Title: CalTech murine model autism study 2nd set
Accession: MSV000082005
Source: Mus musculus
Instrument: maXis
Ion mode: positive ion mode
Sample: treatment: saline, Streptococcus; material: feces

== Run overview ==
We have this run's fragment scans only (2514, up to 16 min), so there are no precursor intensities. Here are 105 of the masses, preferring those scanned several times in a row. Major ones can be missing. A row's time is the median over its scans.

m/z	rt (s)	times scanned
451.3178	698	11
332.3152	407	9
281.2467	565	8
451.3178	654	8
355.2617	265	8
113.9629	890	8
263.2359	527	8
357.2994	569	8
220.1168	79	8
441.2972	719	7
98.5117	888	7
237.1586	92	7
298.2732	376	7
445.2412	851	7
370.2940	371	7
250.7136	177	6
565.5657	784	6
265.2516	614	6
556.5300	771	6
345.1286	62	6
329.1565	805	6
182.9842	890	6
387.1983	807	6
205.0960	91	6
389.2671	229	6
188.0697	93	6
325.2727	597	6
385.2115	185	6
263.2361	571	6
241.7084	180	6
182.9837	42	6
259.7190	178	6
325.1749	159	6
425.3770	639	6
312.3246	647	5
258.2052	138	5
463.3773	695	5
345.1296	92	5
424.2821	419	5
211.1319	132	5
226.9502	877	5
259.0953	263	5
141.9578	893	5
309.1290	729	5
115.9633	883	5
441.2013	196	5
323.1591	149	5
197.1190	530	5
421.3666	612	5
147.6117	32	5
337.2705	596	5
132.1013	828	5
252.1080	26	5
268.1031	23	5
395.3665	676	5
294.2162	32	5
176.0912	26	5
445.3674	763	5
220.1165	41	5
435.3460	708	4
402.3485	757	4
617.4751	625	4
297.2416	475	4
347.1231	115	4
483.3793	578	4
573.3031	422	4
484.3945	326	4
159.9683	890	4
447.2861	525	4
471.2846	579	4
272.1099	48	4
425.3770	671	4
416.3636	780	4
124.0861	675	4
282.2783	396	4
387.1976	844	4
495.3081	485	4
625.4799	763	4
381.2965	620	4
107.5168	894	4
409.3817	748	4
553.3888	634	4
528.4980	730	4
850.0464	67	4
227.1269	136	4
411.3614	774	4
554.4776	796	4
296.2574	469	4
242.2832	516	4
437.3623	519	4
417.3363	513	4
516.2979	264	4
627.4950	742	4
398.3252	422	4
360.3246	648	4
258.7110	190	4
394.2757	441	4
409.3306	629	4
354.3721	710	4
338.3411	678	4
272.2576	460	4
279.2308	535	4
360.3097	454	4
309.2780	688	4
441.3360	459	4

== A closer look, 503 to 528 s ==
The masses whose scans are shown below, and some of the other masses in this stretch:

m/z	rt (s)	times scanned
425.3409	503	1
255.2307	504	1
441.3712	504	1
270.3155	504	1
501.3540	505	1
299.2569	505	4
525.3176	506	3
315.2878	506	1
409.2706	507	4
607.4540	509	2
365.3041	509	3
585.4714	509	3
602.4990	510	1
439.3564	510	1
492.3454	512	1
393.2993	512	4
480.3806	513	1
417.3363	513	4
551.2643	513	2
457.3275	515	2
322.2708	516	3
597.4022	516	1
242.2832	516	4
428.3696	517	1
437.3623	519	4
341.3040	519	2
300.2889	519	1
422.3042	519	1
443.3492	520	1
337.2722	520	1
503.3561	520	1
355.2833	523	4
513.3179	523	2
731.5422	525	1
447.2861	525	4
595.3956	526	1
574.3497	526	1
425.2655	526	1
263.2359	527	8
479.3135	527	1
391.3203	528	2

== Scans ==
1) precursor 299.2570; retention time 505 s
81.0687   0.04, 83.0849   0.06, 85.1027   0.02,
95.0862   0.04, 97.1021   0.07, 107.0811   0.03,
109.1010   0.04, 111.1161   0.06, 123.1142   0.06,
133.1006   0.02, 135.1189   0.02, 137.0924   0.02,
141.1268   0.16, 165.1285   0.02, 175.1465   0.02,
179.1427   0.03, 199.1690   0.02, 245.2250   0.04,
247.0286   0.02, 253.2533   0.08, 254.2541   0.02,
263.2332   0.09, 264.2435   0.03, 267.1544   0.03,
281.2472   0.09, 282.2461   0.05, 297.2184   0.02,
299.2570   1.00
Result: Composition C18H35O3+; not identified further. A better scan would help confirm this.

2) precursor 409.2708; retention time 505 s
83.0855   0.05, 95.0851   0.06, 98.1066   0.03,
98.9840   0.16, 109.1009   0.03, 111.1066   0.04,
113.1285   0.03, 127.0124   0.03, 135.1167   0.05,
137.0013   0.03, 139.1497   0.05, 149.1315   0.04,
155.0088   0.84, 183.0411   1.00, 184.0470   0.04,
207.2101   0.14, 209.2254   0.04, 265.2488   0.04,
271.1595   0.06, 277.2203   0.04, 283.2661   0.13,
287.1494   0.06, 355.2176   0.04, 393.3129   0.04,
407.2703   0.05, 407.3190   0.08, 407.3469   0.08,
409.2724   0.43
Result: Ion formula probably C20H42O6P+.
Fragment ions:
- 409.2724 = precursor
- 209.2254 = C15H29+
- 207.2101 = C15H27+
- 183.0411 = C5H12O5P+
- 155.0088 = C3H8O5P+
- 149.1315 = C11H17+
- 135.1167 = C10H15+
- 98.9840 = H4O4P+
- 95.0851 = C7H11+
- 83.0855 = C6H11+
Chance of each structure for C20H41O6P [M+H]+:
- (5-pentadecyl-1,4-dioxan-2-yl)methyl dihydrogen phosphate, CCCCCCCCCCCCCCCC1COC(COP(=O)(O)O)CO1, p=0.19
- 2-phosphonooxyethyl octadecanoate, CCCCCCCCCCCCCCCCCC(=O)OCCOP(=O)(O)O, p=0.05
- not listed, p=0.76

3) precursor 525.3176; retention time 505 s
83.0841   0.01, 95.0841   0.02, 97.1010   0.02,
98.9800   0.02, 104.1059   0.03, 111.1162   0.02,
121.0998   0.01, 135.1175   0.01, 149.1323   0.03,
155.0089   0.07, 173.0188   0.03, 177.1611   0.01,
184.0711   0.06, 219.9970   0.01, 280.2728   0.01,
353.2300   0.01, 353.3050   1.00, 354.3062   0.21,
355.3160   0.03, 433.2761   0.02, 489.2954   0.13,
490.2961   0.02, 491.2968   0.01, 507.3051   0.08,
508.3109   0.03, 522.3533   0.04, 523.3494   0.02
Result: Ion formula probably C25H50O9P+.

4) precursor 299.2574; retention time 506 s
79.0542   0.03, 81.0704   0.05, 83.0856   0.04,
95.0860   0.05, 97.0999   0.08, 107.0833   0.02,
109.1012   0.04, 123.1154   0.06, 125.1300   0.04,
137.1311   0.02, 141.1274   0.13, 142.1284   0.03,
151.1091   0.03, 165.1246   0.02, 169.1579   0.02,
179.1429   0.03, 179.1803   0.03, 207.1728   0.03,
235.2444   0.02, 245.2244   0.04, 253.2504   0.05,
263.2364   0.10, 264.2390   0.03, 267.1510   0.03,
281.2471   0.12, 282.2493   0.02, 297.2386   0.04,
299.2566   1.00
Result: Likely formula C18H34O3 ([M+H]+, ion C18H35O3+).
Fragment ions:
- 299.2566 = precursor
- 281.2471 = C18H33O2+ (loss of H2O)
- 263.2364 = C18H31O+ (loss of 2 H2O)
- 253.2504 = C17H33O+ (loss of CH2O2)
- 245.2244 = C18H29+ (loss of 3 H2O)
- 169.1579 = C11H21O+ (loss of C7H14O2)
- 141.1274 = C9H17O+ (loss of C9H18O2)
- 137.1311 = C10H17+ (loss of C8H18O3)
- 123.1154 = C9H15+ (loss of C9H20O3)
- 109.1012 = C8H13+ (loss of C10H22O3)
- 97.0999 = C7H13+
- 95.0860 = C7H11+
- 83.0856 = C6H11+
- 81.0704 = C6H9+
- 79.0542 = C6H7+
Chance of each structure for C18H34O3 [M+H]+:
- 10-Oxooctadecanoic acid, CCCCCCCCC(=O)CCCCCCCCC(=O)O, p=0.26
- FA 18:1+1O, CCCCCCCCC1OC1CCCCCCCC(=O)O, p=0.05
- not listed, p=0.69

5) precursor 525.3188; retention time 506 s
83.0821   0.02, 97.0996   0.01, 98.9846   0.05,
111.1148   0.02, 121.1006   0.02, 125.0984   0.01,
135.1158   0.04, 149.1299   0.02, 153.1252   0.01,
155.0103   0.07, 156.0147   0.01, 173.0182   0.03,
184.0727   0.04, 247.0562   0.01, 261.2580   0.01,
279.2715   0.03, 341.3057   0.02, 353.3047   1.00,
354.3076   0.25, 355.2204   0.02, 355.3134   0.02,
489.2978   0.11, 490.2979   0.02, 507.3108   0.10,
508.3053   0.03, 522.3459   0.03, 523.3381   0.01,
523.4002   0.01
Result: Likely formula C25H49O9P ([M+H]+, ion C25H50O9P+). Likely class: Glycerophospholipids. A better scan would help confirm this.
Fragment ions:
- 353.3047 = C22H41O3+ (loss of C3H9O6P)
- 155.0103 = C3H8O5P+
- 98.9846 = H4O4P+

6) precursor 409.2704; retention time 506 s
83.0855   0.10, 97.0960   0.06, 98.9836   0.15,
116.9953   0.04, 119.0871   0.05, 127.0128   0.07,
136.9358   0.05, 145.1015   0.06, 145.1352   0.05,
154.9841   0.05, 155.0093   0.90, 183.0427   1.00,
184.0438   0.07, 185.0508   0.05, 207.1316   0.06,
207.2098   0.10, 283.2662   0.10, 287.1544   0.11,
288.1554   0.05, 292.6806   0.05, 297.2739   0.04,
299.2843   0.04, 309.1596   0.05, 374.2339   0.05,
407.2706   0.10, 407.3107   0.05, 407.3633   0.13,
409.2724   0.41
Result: Ion formula probably C20H42O6P+.

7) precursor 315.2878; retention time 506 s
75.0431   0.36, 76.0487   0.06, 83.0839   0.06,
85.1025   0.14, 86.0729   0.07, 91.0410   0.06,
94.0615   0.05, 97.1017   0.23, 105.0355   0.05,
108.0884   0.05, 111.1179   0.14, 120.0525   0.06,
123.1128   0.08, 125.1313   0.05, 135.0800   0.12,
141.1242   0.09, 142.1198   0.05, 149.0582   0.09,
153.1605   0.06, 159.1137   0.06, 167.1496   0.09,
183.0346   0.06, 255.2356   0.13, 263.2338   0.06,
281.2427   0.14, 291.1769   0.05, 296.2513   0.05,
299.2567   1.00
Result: Fragments with one fitting formula: 125.1313 C9H17+, 75.0431 C3H7O2+. Formula candidates: C19H39O3+, score 0.43.

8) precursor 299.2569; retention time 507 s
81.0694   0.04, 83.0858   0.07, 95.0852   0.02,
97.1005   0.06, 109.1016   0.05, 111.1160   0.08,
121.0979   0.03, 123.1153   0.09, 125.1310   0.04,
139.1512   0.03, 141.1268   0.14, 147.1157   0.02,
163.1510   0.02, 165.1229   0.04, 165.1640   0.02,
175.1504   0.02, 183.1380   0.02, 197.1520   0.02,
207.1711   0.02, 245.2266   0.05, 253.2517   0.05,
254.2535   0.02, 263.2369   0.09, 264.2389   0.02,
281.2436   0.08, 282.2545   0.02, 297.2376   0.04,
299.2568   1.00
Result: Composition C18H35O3+; not identified further. A better scan would help confirm this.
Fragment ions:
- 299.2568 = precursor
- 253.2517 = C17H33O+ (loss of CH2O2)
- 197.1520 = C12H21O2+ (loss of C6H14O)
- 183.1380 = C11H19O2+ (loss of C7H16O)
- 147.1157 = C11H15+
- 141.1268 = C9H17O+ (loss of C9H18O2)
- 125.1310 = C9H17+ (loss of C9H18O3)
- 123.1153 = C9H15+ (loss of C9H20O3)
- 111.1160 = C8H15+ (loss of C10H20O3)
- 109.1016 = C8H13+ (loss of C10H22O3)
- 97.1005 = C7H13+
- 95.0852 = C7H11+
- 83.0858 = C6H11+
- 81.0694 = C6H9+

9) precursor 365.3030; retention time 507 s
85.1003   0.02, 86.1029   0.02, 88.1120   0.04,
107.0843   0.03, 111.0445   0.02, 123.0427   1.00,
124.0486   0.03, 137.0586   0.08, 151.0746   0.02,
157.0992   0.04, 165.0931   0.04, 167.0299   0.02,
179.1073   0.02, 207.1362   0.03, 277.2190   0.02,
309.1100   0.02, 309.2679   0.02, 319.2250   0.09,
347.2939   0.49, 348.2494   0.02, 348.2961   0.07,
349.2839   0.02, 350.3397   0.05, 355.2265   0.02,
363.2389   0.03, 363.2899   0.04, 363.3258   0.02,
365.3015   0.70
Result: Likely formula C23H40O3 ([M+H]+, ion C23H41O3+).
Fragment ions:
- 365.3015 = precursor
- 347.2939 = C23H39O2+ (loss of H2O)
- 137.0586 = C8H9O2+
- 123.0427 = C7H7O2+
Chance of each structure for C23H40O3 [M+H]+:
- 5-[(2R)-2-hydroxyheptadecyl]benzene-1,3-diol, CCCCCCCCCCCCCCCC(O)Cc1cc(O)cc(O)c1, p=0.04
- Hansfordiol A, CC(O)CCCCCCCCCCCCCCCc1cc(O)cc(O)c1, p=0.03
- Hansfordiol C, CCC(O)CCCCCCCCCCCCCCc1cc(O)cc(O)c1, p=0.03
- not listed, p=0.90

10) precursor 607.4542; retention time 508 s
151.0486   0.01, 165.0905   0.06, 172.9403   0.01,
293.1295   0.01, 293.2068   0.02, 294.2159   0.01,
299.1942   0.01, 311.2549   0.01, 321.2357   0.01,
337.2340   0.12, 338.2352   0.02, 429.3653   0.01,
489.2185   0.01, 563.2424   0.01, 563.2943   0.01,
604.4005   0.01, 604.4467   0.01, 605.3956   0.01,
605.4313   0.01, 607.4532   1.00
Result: Ion formula probably C34H64NaO7+.
Fragment ions:
- 607.4532 = precursor
- 311.2549 = C17H36NaO3+
- 293.2068 = C16H30NaO3+
- 165.0905 = C10H13O2+

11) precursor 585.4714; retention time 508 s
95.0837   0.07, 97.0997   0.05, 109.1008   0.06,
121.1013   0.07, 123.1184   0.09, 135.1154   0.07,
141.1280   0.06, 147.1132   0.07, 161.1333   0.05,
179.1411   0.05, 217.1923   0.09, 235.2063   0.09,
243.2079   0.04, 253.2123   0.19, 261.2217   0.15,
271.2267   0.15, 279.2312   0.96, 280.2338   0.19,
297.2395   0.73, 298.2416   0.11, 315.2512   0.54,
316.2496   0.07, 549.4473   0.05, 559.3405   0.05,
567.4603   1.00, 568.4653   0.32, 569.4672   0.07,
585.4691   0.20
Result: Ion formula probably C34H65O7+.
Fragment ions:
- 585.4691 = precursor
- 567.4603 = C34H63O6+ (loss of H2O)
- 549.4473 = C34H61O5+ (loss of 2 H2O)
- 315.2512 = C18H35O4+
- 279.2312 = C18H31O2+
- 135.1154 = C10H15+
- 121.1013 = C9H13+
- 109.1008 = C8H13+

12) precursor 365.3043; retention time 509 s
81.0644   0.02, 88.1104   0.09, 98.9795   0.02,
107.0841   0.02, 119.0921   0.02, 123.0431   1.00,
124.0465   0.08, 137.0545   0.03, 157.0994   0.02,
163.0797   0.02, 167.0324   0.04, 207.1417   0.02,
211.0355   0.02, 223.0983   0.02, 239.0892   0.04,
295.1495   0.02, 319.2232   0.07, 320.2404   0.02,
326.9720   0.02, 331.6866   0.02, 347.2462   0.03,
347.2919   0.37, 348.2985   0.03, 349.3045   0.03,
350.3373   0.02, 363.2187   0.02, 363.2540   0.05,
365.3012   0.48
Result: Likely formula C23H40O3 ([M+H]+, ion C23H41O3+). A better scan would help confirm this.
Fragment ions:
- 365.3012 = precursor
- 347.2919 = C23H39O2+ (loss of H2O)
- 123.0431 = C7H7O2+

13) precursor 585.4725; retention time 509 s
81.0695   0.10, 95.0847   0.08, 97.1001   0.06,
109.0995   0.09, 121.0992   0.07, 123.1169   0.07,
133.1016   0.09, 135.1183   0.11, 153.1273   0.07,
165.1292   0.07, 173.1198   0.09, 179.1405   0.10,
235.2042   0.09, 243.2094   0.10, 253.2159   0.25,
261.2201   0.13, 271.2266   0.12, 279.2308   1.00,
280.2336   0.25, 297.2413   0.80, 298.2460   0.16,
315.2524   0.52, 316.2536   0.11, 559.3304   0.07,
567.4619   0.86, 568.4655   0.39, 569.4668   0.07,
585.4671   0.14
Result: Ion formula probably C34H65O7+.
Fragment ions:
- 585.4671 = precursor
- 315.2524 = C18H35O4+
- 297.2413 = C18H33O3+
- 279.2308 = C18H31O2+
- 271.2266 = C16H31O3+
- 261.2201 = C18H29O+
- 253.2159 = C16H29O2+
- 243.2094 = C18H27+
- 235.2042 = C16H27O+
- 153.1273 = C10H17O+
- 123.1169 = C9H15+
- 97.1001 = C7H13+
- 95.0847 = C7H11+
- 81.0695 = C6H9+

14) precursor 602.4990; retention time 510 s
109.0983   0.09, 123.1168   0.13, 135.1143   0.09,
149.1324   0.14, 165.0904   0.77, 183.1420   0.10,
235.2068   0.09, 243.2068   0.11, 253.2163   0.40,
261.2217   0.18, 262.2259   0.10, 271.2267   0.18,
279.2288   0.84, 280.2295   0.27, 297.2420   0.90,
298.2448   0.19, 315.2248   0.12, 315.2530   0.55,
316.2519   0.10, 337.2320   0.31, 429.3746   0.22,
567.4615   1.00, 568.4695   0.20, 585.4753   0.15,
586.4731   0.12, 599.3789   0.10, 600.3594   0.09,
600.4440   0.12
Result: Losses from the precursor: H2O + NH3 to 567.4615. Fragments with one fitting formula: 149.1324 C11H17+, 123.1168 C9H15+.

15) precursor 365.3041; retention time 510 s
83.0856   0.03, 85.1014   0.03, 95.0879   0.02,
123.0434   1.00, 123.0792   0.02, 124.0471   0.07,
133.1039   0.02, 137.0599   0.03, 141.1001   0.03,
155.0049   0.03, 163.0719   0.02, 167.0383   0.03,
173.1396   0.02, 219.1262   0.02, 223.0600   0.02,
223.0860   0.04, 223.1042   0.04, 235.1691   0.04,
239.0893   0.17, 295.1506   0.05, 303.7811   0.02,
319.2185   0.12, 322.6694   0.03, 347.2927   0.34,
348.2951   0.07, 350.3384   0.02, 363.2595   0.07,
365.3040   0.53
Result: Likely formula C23H40O3 ([M+H]+, ion C23H41O3+).
Fragment ions:
- 365.3040 = precursor
- 347.2927 = C23H39O2+ (loss of H2O)
- 123.0434 = C7H7O2+

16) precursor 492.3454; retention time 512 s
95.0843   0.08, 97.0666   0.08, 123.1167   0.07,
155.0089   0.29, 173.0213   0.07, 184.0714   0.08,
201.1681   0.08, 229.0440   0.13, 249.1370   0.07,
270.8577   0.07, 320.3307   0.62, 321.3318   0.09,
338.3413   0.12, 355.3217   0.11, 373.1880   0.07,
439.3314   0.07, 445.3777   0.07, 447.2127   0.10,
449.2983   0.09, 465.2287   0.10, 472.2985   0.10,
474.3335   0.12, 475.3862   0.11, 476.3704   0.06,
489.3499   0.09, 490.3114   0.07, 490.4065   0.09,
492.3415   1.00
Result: Losses from the precursor: H2O to 474.3335. Fragments with one fitting formula: 123.1167 C9H15+, 95.0843 C7H11+. Formula candidates: C25H51NO6P+, score 0.35.

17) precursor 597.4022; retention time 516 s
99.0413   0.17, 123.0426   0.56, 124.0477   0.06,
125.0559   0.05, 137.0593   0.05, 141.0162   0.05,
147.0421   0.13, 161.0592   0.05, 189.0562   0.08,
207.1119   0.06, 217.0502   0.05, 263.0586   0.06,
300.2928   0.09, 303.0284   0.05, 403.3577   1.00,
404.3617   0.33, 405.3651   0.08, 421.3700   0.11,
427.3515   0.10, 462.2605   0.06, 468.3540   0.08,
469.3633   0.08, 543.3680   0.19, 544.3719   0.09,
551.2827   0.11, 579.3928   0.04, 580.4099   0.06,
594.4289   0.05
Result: Losses from the precursor: 3 H2O to 543.3680, C6H8O6 to 421.3700.

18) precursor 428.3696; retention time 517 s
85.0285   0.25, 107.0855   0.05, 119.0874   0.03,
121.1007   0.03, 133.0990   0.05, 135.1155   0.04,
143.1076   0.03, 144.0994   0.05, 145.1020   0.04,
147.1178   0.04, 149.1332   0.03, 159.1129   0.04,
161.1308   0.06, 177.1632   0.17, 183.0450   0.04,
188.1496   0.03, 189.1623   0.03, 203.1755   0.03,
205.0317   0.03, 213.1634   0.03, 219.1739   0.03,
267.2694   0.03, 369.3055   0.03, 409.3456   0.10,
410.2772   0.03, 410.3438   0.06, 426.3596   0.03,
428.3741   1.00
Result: Fragments with one fitting formula: 135.1155 C10H15+, 121.1007 C9H13+, 107.0855 C8H11+, 85.0285 C4H5O2+.

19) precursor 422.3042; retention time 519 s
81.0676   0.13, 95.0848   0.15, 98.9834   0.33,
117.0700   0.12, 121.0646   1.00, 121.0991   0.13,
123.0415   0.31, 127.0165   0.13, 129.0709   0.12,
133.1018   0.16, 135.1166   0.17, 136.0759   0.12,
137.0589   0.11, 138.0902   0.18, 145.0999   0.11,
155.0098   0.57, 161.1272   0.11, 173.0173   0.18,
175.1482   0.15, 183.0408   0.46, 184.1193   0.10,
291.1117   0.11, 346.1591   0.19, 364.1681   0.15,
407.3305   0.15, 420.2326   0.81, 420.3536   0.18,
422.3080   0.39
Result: Ion formula probably C28H40NO2+. Some main peaks are unassigned, so the spectrum may be mixed.

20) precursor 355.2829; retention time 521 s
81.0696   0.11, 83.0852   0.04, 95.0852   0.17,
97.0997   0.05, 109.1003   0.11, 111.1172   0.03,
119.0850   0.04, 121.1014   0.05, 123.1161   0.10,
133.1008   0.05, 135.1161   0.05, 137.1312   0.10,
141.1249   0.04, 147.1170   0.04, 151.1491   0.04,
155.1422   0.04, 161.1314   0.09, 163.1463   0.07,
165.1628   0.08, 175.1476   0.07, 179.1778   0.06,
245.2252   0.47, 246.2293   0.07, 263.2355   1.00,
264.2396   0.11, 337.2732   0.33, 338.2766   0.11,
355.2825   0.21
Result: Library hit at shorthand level: MG 18:2 | C21H38O4 | [M+H]+.
Fragment ions:
- 355.2825 = precursor
- 337.2732 = C21H37O3+ (loss of H2O)
- 263.2355 = C18H31O+ (loss of C3H8O3)
- 245.2252 = C18H29+
- 179.1778 = C13H23+ (loss of C8H16O4)
- 175.1476 = C13H19+
- 165.1628 = C12H21+ (loss of C9H18O4)
- 163.1463 = C12H19+ (loss of C9H20O4)
- 161.1314 = C12H17+
- 155.1422 = C10H19O+
- 147.1170 = C11H15+
- 137.1312 = C10H17+
- 135.1161 = C10H15+
- 133.1008 = C10H13+
- 123.1161 = C9H15+
- 121.1014 = C9H13+
- 119.0850 = C9H11+
- 111.1172 = C8H15+
- 109.1003 = C8H13+
- 95.0852 = C7H11+
- 83.0852 = C6H11+
- 81.0696 = C6H9+

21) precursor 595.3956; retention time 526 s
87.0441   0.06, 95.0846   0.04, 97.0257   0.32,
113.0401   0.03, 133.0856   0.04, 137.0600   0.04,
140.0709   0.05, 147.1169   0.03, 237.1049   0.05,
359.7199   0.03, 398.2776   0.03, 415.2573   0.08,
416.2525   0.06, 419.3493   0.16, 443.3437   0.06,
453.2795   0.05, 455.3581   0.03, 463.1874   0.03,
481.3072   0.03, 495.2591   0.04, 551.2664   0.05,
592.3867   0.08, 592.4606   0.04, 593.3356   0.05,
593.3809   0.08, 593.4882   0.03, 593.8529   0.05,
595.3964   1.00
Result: Ion formula probably C35H56NaO6+.

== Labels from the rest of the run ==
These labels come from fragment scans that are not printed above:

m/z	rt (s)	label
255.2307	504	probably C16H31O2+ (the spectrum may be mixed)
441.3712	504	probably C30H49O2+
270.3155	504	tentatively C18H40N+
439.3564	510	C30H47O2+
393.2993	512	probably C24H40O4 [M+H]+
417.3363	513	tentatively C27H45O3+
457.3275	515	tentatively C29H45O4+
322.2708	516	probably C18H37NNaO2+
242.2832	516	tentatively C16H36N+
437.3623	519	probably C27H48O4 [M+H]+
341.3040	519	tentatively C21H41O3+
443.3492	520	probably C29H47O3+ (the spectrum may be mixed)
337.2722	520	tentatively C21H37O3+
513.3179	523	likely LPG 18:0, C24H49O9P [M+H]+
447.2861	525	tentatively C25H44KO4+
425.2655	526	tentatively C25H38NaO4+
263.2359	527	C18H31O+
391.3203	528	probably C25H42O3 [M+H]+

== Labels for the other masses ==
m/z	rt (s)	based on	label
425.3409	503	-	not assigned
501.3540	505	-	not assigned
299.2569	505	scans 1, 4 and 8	probably C18H34O3 [M+H]+
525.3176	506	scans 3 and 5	probably C25H49O9P [M+H]+
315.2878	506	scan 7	not assigned
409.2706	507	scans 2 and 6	tentatively C20H42O6P+
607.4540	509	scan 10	tentatively C34H64NaO7+
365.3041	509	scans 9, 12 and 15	probably C23H40O3 [M+H]+
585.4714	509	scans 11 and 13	tentatively C34H65O7+
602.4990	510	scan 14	not assigned
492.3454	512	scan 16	not assigned
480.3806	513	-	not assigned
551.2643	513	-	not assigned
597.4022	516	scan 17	not assigned
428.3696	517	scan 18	not assigned
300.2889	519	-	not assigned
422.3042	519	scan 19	tentatively C28H40NO2+ (the spectrum may be mixed)
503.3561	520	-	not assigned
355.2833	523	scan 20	putatively MG 18:2, C21H38O4 [M+H]+
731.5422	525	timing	probably [2M+Na]+ of the molecule that gives 355.2833 (putatively MG 18:2)
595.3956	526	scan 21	tentatively C35H56NaO6+
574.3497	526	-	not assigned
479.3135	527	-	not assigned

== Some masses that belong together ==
- At 523 s, 2 masses probably come from one molecule, putatively MG 18:2 (C21H38O4): 355.2833 [M+H]+ and 731.5422 [2M+Na]+.